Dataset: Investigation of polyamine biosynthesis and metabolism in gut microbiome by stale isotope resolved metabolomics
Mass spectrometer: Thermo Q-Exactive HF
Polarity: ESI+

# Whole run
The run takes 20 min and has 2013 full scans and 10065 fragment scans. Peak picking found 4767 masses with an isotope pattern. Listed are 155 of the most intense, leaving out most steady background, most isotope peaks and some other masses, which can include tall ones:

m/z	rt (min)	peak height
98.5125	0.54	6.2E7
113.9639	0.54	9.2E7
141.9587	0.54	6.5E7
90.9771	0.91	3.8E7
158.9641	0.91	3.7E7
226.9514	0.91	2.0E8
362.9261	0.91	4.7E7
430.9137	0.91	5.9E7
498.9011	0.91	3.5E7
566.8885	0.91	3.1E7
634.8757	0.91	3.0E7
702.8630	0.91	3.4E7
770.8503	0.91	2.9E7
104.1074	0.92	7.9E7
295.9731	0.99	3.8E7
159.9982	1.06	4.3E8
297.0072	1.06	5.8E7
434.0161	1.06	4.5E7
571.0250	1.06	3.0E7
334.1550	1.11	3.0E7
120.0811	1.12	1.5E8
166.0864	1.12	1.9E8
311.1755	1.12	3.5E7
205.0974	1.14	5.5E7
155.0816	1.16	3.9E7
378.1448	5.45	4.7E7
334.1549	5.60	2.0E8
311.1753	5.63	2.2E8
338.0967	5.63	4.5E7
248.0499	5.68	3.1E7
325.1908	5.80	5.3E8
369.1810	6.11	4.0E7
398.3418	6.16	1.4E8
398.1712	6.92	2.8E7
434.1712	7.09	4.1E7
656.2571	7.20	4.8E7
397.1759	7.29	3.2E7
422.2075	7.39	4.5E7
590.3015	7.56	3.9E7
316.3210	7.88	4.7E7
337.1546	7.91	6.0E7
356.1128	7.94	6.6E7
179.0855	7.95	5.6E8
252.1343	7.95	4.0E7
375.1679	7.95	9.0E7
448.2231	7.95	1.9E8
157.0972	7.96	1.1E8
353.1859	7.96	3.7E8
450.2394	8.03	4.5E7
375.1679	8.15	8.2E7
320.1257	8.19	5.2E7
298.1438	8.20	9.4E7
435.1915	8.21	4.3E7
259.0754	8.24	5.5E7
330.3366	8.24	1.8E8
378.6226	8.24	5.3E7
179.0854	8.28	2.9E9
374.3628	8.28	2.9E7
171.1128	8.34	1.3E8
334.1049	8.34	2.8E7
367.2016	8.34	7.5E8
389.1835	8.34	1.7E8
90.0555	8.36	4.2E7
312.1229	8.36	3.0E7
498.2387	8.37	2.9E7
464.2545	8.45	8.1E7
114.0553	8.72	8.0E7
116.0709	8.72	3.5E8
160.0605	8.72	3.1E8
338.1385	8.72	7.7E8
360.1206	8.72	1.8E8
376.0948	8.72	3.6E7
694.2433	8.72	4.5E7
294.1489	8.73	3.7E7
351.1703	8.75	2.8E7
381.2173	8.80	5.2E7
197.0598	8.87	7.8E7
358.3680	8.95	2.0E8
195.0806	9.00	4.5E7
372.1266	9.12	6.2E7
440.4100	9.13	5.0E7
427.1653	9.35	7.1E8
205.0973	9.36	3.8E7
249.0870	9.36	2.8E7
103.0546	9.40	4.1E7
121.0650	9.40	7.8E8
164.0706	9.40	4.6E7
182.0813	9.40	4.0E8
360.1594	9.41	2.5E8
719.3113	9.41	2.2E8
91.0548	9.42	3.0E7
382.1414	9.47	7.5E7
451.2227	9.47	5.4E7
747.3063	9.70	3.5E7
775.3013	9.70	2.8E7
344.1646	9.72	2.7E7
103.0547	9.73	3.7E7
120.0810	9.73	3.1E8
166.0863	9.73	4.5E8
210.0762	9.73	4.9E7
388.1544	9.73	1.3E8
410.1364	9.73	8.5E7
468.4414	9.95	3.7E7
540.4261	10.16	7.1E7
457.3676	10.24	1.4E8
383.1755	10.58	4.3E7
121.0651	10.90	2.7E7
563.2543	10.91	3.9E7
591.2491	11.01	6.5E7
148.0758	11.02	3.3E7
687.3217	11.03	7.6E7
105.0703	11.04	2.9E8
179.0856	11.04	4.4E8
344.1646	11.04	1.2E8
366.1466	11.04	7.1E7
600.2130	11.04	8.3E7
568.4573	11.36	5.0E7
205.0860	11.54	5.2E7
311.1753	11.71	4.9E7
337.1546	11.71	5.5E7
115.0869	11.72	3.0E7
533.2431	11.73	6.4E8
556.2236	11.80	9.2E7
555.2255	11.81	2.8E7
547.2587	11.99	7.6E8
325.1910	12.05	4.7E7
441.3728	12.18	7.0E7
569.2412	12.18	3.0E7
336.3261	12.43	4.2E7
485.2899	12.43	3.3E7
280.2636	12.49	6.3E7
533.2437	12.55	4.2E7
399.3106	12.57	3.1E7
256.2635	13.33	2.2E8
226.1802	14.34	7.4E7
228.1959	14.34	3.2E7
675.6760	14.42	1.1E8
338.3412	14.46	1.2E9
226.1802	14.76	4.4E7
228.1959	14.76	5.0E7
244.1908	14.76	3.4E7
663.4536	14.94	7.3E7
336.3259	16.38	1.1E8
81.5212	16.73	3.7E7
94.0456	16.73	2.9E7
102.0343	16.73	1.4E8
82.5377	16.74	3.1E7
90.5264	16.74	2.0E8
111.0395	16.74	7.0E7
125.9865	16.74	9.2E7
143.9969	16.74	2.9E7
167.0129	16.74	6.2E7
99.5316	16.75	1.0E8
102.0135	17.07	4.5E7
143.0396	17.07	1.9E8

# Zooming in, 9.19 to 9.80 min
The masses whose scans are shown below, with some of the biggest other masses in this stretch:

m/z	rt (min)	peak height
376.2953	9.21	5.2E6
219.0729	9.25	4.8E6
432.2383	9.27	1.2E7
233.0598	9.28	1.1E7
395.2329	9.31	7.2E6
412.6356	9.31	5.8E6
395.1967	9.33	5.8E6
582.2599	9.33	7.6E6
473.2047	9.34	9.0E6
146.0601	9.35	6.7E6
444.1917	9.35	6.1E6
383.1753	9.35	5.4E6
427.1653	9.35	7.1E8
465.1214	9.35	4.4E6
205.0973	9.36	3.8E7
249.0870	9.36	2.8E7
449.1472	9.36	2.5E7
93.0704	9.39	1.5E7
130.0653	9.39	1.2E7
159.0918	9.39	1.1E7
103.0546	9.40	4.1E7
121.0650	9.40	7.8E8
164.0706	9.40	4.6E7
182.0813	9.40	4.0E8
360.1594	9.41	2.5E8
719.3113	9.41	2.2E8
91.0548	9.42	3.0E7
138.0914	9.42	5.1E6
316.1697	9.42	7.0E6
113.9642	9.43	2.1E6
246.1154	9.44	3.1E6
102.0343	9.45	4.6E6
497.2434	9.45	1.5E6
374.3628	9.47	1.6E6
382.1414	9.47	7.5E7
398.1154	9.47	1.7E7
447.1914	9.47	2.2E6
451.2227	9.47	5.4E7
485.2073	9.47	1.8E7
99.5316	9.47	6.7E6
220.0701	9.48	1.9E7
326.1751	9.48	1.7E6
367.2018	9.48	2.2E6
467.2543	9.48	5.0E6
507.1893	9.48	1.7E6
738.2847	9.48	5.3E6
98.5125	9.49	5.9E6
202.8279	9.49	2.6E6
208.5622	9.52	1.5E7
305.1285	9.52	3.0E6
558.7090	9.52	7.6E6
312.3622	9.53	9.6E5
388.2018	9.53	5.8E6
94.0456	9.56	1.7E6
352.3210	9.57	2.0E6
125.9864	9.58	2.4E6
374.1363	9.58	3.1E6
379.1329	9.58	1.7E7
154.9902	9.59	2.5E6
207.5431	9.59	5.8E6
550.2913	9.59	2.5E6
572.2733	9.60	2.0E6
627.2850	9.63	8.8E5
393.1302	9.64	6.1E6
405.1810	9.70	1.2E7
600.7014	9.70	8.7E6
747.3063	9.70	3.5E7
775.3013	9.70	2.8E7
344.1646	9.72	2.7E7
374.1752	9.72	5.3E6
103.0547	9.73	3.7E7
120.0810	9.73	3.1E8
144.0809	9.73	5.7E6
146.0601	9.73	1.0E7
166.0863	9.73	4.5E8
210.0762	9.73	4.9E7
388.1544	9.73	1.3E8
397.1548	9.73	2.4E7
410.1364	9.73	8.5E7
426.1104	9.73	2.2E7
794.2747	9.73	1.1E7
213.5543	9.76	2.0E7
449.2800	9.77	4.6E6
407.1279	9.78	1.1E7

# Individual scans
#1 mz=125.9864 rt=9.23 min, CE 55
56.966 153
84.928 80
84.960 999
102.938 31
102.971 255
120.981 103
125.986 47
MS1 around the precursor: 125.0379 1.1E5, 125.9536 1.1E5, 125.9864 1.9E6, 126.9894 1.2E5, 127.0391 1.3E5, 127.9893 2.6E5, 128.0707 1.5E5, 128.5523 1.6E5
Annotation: Probably not a sample metabolite as such: calcium adduct ion, CaC3H4NO2+. (p = 0.65)

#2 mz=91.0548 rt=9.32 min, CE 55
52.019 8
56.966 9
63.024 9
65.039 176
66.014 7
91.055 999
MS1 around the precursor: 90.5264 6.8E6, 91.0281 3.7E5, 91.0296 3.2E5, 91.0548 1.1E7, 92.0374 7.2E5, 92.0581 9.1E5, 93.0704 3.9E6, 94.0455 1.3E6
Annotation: Best ion formula, uncertain: C7H7+. (p = 0.76).
Peak formulas, by exact mass:
- 63.024: C5H3+
- 65.039: C5H5+
- 91.055: C7H7+ (precursor)

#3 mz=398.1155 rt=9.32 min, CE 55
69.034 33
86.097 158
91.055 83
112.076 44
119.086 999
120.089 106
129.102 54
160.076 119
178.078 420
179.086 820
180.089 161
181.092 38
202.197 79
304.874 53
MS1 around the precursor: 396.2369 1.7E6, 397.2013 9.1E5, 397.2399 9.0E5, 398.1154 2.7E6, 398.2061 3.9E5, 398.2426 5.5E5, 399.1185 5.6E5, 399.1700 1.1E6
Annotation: Likely formula C23H21NO3 ([M+K]+, ion C23H21KNO3+). This ion alone may not settle the call. (p = 0.90).
Peak formulas, by exact mass:
- 86.097: C5H12N+
- 91.055: C7H7+
- 112.076: C6H10NO+
- 119.086: C9H11+
- 160.076: C10H10NO+
- 178.078: C14H10+•
- 179.086: C14H11+

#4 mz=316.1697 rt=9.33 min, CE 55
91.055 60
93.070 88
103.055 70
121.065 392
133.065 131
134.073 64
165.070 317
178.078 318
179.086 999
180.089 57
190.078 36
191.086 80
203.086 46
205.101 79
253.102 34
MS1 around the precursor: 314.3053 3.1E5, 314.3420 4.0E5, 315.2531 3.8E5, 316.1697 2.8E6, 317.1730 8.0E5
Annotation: Best ion formula, uncertain: C22H22NO+. (p = 0.75).
Peak formulas, by exact mass:
- 91.055: C7H7+
- 93.070: C7H9+
- 103.055: C8H7+
- 121.065: C8H9O+
- 133.065: C9H9O+
- 165.070: C13H9+
- 178.078: C14H10+•
- 179.086: C14H11+
- 191.086: C15H11+
- 203.086: C16H11+
- 205.101: C16H13+

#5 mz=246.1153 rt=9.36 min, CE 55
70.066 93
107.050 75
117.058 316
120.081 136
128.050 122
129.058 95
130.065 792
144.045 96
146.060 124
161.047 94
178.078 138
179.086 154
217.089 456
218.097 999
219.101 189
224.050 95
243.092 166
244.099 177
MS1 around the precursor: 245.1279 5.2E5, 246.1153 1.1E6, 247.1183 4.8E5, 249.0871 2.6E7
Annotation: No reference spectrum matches. Formula: undetermined. Small ions: 70.066 C4H8N+.

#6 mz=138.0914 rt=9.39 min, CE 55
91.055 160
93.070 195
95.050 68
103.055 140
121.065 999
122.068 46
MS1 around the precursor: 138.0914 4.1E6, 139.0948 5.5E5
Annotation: Ion formula C8H12NO+; adduct and structure open. (p = 1.00). Likely class: Benzene and substituted derivatives.
Peak formulas, by exact mass:
- 91.055: C7H7+
- 93.070: C7H9+
- 95.050: C6H7O+
- 103.055: C8H7+
- 121.065: C8H9O+

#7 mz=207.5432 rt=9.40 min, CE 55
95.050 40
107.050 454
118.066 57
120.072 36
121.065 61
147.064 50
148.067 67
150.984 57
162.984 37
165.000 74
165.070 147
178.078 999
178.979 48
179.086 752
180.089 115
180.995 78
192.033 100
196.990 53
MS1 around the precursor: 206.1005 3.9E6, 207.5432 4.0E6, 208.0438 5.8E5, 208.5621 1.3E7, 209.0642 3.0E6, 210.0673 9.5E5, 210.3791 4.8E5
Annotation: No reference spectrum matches. Formula: undetermined.

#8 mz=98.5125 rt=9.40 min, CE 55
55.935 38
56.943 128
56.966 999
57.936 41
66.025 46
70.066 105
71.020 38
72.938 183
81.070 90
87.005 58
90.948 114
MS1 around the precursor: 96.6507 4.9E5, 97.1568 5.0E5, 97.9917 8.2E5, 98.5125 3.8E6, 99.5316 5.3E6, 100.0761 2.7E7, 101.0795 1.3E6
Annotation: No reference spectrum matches. Formula: undetermined.

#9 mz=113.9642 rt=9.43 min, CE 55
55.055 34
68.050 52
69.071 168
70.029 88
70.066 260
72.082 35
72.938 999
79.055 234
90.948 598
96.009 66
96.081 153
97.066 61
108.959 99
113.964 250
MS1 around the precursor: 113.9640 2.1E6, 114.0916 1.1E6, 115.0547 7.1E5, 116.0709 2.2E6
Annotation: Probably not a sample metabolite as such: iron adduct ion, FeC2H4NO+. (p = 0.97)

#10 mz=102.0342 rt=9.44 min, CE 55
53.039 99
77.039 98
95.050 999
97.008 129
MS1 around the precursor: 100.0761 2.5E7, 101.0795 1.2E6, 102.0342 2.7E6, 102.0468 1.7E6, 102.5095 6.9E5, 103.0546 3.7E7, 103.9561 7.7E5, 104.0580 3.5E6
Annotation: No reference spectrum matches. Formula: undetermined.

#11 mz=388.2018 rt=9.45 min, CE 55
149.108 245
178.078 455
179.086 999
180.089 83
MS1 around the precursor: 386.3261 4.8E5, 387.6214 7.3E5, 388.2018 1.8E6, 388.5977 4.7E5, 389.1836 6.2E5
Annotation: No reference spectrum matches. Candidate ion formulas, none certain: C24H26N3O2+ 0.83; C16H30N5O4S+ 0.09. The first would be C24H25N3O2 as [M+H]+. Under C24H26N3O2+: fragments: 179.086 C14H11+, 149.108 C9H13N2+.

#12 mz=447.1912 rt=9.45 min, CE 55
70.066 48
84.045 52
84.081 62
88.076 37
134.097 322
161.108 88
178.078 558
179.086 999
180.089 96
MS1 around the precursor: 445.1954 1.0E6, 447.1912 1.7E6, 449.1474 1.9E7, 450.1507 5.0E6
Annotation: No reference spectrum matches. Candidate ion formulas, none certain: C26H27N2O5+ 0.28. Small ions: 161.108 C10H13N2+, 134.097 C9H12N+, 84.081 C5H10N+, 84.045 C4H6NO+.

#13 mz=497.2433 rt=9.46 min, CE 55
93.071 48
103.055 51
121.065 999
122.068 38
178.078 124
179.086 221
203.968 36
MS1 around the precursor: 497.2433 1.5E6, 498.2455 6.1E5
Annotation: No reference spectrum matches. Formula: undetermined. Small ions: 121.065 C8H9O+, 103.055 C8H7+.

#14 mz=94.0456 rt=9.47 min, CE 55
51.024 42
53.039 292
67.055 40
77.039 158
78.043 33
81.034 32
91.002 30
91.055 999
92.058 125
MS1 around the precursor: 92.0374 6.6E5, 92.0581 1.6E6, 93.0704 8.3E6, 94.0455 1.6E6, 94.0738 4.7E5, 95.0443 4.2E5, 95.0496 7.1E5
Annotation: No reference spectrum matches. Formula: undetermined.

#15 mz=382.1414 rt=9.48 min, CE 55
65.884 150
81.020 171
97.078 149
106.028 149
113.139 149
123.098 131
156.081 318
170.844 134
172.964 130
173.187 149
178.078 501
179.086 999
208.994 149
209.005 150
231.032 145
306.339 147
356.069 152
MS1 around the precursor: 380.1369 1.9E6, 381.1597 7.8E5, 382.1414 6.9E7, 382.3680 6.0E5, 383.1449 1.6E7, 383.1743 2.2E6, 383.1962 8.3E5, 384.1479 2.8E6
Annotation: Elutes with scan 3, and together they fit one molecule, C23H21NO3, as [M+K]+ there and [M+Na]+ here. That would make the ion C23H21NNaO3+.
Peak formulas, by exact mass:
- 106.028: C6H4NO+
- 156.081: C11H10N+
- 178.078: C14H10+•
- 179.086: C14H11+

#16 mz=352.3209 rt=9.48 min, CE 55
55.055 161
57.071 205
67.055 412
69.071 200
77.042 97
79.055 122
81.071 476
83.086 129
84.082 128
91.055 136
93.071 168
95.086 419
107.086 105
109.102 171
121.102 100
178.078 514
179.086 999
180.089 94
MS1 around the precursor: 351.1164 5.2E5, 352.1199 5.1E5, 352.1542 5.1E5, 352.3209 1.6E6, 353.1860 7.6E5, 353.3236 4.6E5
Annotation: Likely formula C22H38O2 ([M+NH4]+, ion C22H42NO2+). (p = 0.77).
Peak formulas, by exact mass:
- 55.055: C4H7+
- 57.071: C4H9+
- 67.055: C5H7+
- 69.071: C5H9+
- 79.055: C6H7+
- 81.071: C6H9+
- 83.086: C6H11+
- 91.055: C7H7+
- 93.071: C7H9+
- 95.086: C7H11+
- 107.086: C8H11+
- 109.102: C8H13+
- 121.102: C9H13+

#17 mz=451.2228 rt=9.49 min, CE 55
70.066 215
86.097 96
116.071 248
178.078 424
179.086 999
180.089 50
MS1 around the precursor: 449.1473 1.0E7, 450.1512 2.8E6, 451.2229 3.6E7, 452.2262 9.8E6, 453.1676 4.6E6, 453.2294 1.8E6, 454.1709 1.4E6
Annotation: Tentatively CC(C)CC(NC(=O)OCC1c2ccccc2-c2ccccc21)C(=O)N1CCCC1C(=O)O or a related isomer (C26H30N2O5, [M+H]+). (p = 0.51).
Candidates for C26H30N2O5 [M+H]+, with the chance of each:
- CC(C)CC(NC(=O)OCC1c2ccccc2-c2ccccc21)C(=O)N1CCCC1C(=O)O: 0.08
- CCC(C)C(NC(=O)OCC1c2ccccc2-c2ccccc21)C(=O)N1CCCC1C(=O)O: 0.04
- other: 0.88
Peak formulas, by exact mass:
- 70.066: C4H8N+
- 86.097: C5H12N+
- 116.071: C5H10NO2+
- 178.078: C14H10+•
- 179.086: C14H11+

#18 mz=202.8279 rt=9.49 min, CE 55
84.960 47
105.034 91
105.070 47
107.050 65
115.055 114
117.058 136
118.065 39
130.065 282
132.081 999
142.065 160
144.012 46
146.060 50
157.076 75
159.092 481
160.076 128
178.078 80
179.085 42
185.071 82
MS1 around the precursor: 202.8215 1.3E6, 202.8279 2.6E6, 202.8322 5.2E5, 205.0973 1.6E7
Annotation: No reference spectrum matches. Formula: undetermined.

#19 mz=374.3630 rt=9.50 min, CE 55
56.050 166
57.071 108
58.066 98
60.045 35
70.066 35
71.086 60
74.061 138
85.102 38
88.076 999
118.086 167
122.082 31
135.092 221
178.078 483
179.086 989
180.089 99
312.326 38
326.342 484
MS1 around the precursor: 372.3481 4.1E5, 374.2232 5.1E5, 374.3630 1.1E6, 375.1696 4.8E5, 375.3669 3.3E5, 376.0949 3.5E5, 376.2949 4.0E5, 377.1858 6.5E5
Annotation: Best ion formula, uncertain: C22H48NO3+.

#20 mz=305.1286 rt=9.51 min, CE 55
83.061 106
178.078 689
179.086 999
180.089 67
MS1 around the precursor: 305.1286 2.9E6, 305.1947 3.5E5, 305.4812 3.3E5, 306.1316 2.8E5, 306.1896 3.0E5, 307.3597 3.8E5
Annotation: Best ion formula, uncertain: C19H17N2O2+. Possibly formed in the source. (p = 0.78).
Peak formulas, by exact mass:
- 83.061: C4H7N2+
- 178.078: C14H10+•
- 179.086: C14H11+

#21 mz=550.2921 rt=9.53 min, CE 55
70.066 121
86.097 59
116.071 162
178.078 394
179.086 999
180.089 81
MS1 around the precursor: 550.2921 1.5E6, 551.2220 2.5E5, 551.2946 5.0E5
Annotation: Best ion formula, uncertain: C31H40N3O6+. (p = 0.84).
Peak formulas, by exact mass:
- 70.066: C4H8N+
- 86.097: C5H12N+
- 116.071: C5H10NO2+
- 178.078: C14H10+•
- 179.086: C14H11+

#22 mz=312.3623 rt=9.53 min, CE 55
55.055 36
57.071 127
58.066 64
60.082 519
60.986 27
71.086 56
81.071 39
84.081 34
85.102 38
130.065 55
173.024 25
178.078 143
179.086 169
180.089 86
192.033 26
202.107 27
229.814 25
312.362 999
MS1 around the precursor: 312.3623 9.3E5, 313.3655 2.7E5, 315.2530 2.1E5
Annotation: Tentatively trimethyl(octadecyl)azanium, CCCCCCCCCCCCCCCCCC[N+](C)(C)C or a related isomer (C21H46N, [M]+). (p = 0.66).
Peak formulas, by exact mass:
- 55.055: C4H7+
- 57.071: C4H9+
- 58.066: C3H8N+
- 60.082: C3H10N+
- 71.086: C5H11+
- 85.102: C6H13+
- 312.362: C21H46N+ (precursor)

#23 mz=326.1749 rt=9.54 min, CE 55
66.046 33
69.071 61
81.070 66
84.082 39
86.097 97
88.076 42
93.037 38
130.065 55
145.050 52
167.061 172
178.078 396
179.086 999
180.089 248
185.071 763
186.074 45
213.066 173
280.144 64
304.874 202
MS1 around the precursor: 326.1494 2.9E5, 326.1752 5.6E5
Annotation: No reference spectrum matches. Formula: undetermined. Small ions: 130.065 C9H8N+, 86.097 C5H12N+, 81.070 C6H9+, 69.071 C5H9+.

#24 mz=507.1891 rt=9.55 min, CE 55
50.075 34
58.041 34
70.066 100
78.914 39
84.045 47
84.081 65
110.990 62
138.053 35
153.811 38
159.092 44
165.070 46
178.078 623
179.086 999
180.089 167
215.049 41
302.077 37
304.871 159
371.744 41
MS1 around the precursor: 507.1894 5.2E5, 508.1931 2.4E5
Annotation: Tentatively O=C(NC(Cc1ccccc1)C(=O)N1CCCC1C(=O)O)OCC1c2ccccc2-c2ccccc21 or a related isomer (C29H28N2O5, [M+Na]+). (p = 0.66). Likely class: Carboxylic acids and derivatives. This ion alone may not settle the call.
Peak formulas, by exact mass:
- 70.066: C4H8N+
- 84.045: C4H6NO+
- 84.081: C5H10N+
- 159.092: C10H11N2+
- 165.070: C13H9+
- 178.078: C14H10+•
- 179.086: C14H11+

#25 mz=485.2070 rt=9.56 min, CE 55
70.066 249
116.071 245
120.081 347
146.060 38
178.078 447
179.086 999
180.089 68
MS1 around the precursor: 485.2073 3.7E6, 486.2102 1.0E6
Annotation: Elutes with scan 24, and together they fit one molecule, C29H28N2O5, as [M+Na]+ there and [M+H]+ here. [M+H]+ of C29H28N2O5; probably O=C(NC(Cc1ccccc1)C(=O)N1CCCC1C(=O)O)OCC1c2ccccc2-c2ccccc21 or a near isomer. (p = 0.72).
Peak formulas, by exact mass:
- 70.066: C4H8N+
- 116.071: C5H10NO2+
- 120.081: C8H10N+
- 178.078: C14H10+•
- 179.086: C14H11+

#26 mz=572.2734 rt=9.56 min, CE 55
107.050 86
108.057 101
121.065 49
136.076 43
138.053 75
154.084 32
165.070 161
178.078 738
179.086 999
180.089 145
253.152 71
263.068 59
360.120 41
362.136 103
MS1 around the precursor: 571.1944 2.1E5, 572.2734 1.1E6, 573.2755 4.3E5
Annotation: Likely formula C31H39N3O6 ([M+Na]+, ion C31H39N3NaO6+). This ion alone may not settle the call. (p = 0.78).
Peak formulas, by exact mass:
- 107.050: C7H7O+
- 108.057: C7H8O+•
- 121.065: C8H9O+
- 136.076: C8H10NO+
- 138.053: C5H9NNaO2+
- 165.070: C13H9+
- 178.078: C14H10+•
- 179.086: C14H11+
- 360.120: C17H18N3O6+
- 362.136: C17H20N3O6+

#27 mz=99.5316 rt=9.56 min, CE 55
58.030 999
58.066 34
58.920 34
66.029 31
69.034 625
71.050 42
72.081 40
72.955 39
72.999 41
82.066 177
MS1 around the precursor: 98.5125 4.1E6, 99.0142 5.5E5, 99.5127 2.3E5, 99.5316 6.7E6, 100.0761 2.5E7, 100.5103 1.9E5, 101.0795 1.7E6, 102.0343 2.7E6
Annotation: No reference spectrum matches. Formula: undetermined. The spectrum may be mixed.

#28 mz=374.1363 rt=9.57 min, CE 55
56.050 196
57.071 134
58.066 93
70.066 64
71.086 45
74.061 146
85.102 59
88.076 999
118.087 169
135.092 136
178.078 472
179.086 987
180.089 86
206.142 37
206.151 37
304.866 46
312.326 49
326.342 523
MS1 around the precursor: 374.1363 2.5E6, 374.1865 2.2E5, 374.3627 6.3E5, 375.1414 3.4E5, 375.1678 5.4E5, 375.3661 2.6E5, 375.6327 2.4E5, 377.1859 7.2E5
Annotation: Likely formula C21H21NO4 ([M+Na]+, ion C21H21NNaO4+). (p = 0.82). Likely class: Fluorenes. This ion alone may not settle the call.
Peak formulas, by exact mass:
- 56.050: C3H6N+
- 57.071: C4H9+
- 58.066: C3H8N+
- 70.066: C4H8N+
- 71.086: C5H11+
- 74.061: C3H8NO+
- 85.102: C6H13+
- 88.076: C4H10NO+
- 118.087: C5H12NO2+
- 178.078: C14H10+•
- 179.086: C14H11+

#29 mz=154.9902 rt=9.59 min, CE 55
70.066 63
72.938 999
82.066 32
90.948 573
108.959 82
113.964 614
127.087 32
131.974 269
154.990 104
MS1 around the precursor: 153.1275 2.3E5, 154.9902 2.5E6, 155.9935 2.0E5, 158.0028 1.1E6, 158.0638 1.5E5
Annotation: Likely inorganic or metal-containing ion. (p = 0.80)

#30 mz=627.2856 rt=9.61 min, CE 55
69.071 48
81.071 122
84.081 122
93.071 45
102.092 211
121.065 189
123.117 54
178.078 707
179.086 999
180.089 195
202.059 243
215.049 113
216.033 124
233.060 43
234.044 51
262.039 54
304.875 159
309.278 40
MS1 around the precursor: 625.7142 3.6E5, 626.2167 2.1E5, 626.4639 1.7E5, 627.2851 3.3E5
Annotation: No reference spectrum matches. Formula: undetermined. Small ions: 123.117 C9H15+, 121.065 C8H9O+, 102.092 C5H12NO+, 84.081 C5H10N+, 81.071 C6H9+.

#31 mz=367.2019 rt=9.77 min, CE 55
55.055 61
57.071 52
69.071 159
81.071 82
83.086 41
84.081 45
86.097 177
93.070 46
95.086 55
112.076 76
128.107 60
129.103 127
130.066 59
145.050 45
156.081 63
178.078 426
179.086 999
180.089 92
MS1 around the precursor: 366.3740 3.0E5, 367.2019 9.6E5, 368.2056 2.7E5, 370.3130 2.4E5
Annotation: Likely formula C22H26N2O3 ([M+H]+, ion C22H27N2O3+). (p = 0.95). Likely class: Fluorenes.
Candidates for C22H26N2O3 [M+H]+, with the chance of each:
- CC(=O)NCCCCCNC(=O)OCC1c2ccccc2-c2ccccc21 (in silico): 0.22
- other: 0.78
Peak formulas, by exact mass:
- 55.055: C4H7+
- 57.071: C4H9+
- 69.071: C5H9+
- 81.071: C6H9+
- 83.086: C6H11+
- 84.081: C5H10N+
- 86.097: C5H12N+
- 93.070: C7H9+
- 95.086: C7H11+
- 112.076: C6H10NO+
- 128.107: C7H14NO+
- 129.103: C6H13N2O+
- 130.066: C9H8N+
- 156.081: C11H10N+
- 178.078: C14H10+•
- 179.086: C14H11+

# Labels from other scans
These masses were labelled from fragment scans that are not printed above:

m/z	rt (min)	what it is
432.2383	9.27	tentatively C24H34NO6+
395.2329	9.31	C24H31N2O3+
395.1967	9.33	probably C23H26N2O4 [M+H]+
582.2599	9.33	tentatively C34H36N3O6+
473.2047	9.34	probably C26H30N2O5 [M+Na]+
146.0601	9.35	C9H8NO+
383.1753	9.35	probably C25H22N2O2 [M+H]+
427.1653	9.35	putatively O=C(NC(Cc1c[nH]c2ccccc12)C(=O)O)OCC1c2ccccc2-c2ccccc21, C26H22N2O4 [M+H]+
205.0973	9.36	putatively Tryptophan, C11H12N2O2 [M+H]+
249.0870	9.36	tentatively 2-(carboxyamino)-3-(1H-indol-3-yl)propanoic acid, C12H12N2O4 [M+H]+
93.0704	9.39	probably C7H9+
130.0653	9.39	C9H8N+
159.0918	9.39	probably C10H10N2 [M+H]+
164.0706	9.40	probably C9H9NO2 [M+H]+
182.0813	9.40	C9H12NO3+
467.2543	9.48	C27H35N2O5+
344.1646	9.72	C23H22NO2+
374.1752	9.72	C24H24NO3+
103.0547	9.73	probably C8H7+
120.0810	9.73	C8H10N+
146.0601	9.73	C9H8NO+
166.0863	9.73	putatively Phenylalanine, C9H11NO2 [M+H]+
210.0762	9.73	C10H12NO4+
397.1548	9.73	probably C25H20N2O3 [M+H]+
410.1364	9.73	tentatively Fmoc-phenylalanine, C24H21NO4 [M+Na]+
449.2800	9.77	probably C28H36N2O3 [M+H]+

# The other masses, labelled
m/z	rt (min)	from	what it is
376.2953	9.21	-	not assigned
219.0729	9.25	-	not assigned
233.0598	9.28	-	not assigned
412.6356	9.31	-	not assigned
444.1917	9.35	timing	probably [M+NH4]+ of the molecule that gives 427.1653 (C26H22N2O4)
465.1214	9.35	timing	probably [M+K]+ of the molecule that gives 427.1653 (C26H22N2O4)
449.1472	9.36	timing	probably [M+Na]+ of the molecule that gives 427.1653 (C26H22N2O4)
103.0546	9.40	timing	probably [M+H-H2O]+ of the molecule that gives 138.0914 (C8H8O)
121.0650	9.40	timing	probably [M+H]+ of the molecule that gives 138.0914 (C8H8O)
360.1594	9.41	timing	probably [M+H]+ of the molecule that gives 382.1414 (C23H21NO3)
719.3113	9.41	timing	probably [2M+H]+ of the molecule that gives 382.1414 (C23H21NO3)
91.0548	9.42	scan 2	tentatively C7H7+
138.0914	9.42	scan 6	C8H12NO+, which with 121.0650 and 103.0546 fits [M+NH4]+ of C8H8O
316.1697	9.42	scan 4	tentatively C22H22NO+
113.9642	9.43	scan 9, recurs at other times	probably an iron adduct ion (perhaps background, or a peak's tail)
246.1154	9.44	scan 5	not assigned
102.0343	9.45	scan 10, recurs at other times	not assigned (perhaps background, or a peak's tail)
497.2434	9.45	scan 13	not assigned
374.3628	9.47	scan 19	tentatively C22H48NO3+
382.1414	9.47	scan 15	probably C23H21NO3 [M+Na]+
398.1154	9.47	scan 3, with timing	probably [M+K]+ of the molecule that gives 382.1414 (C23H21NO3)
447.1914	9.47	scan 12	not assigned
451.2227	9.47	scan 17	tentatively CC(C)CC(NC(=O)OCC1c2ccccc2-c2ccccc21)C(=O)N1CCCC1C(=O)O or an isomer, C26H30N2O5 [M+H]+
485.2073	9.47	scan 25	likely O=C(NC(Cc1ccccc1)C(=O)N1CCCC1C(=O)O)OCC1c2ccccc2-c2ccccc21 or an isomer, C29H28N2O5 [M+H]+
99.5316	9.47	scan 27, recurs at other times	not assigned (perhaps background, or a peak's tail)
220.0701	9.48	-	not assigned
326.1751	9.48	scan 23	not assigned
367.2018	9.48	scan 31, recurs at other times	probably C22H26N2O3 [M+H]+ (perhaps background, or a peak's tail)
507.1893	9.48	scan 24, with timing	probably [M+Na]+ of the molecule that gives 485.2073 (C29H28N2O5)
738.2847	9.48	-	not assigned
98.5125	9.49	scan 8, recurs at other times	not assigned (perhaps background, or a peak's tail)
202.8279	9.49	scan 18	not assigned
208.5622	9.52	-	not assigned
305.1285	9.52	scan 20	tentatively C19H17N2O2+
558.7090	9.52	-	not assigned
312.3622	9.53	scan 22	tentatively trimethyl(octadecyl)azanium or an isomer, C21H46N [M]+, usually a lab contaminant
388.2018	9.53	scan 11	not assigned
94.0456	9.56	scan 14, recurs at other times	not assigned (perhaps background, or a peak's tail)
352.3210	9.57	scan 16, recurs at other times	probably C22H38O2 [M+NH4]+ (perhaps background, or a peak's tail)
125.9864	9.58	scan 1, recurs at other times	probably a calcium adduct ion (perhaps background, or a peak's tail)
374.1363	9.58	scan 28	probably C21H21NO4 [M+Na]+
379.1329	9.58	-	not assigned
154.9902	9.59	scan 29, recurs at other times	probably an inorganic or metal-containing ion (perhaps background, or a peak's tail)
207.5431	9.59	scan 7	not assigned
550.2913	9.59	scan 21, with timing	probably [M+H]+ of the molecule that gives 572.2733 (C31H39N3O6)
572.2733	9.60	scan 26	probably C31H39N3O6 [M+Na]+
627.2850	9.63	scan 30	not assigned
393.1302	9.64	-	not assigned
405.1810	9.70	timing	probably [M+NH4]+ of the molecule that gives 410.1364 (tentatively Fmoc-phenylalanine)
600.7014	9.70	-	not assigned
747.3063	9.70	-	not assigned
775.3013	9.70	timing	probably [2M+H]+ of the molecule that gives 410.1364 (tentatively Fmoc-phenylalanine)
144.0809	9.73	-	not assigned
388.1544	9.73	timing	probably [M+H]+ of the molecule that gives 410.1364 (tentatively Fmoc-phenylalanine)
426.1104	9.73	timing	probably [M+K]+ of the molecule that gives 410.1364 (tentatively Fmoc-phenylalanine)
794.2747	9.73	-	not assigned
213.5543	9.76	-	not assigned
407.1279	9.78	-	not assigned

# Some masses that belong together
- At 9.35 min, 4 masses probably come from one molecule, putatively O=C(NC(Cc1c[nH]c2ccccc12)C(=O)O)OCC1c2ccccc2-c2ccccc21 (C26H22N2O4): 427.1653 [M+H]+, 449.1472 [M+Na]+, 444.1917 [M+NH4]+ and 465.1214 [M+K]+.
- At 9.42 min, 3 masses probably come from one molecule, C8H8O: 138.0914 [M+NH4]+, 121.0650 [M+H]+ and 103.0546 [M+H-H2O]+.
- At 9.47 min, 2 masses probably come from one molecule, likely O=C(NC(Cc1ccccc1)C(=O)N1CCCC1C(=O)O)OCC1c2ccccc2-c2ccccc21 or an isomer (C29H28N2O5): 485.2073 [M+H]+ and 507.1893 [M+Na]+.
- At 9.47 min, 4 masses probably come from one molecule, C23H21NO3: 382.1414 [M+Na]+, 360.1594 [M+H]+, 398.1154 [M+K]+ and 719.3113 [2M+H]+.
- At 9.60 min, 2 masses probably come from one molecule, C31H39N3O6: 572.2733 [M+Na]+ and 550.2913 [M+H]+.
- At 9.73 min, 5 masses probably come from one molecule, tentatively Fmoc-phenylalanine (C24H21NO4): 410.1364 [M+Na]+, 388.1544 [M+H]+, 405.1810 [M+NH4]+, 426.1104 [M+K]+ and 775.3013 [2M+H]+.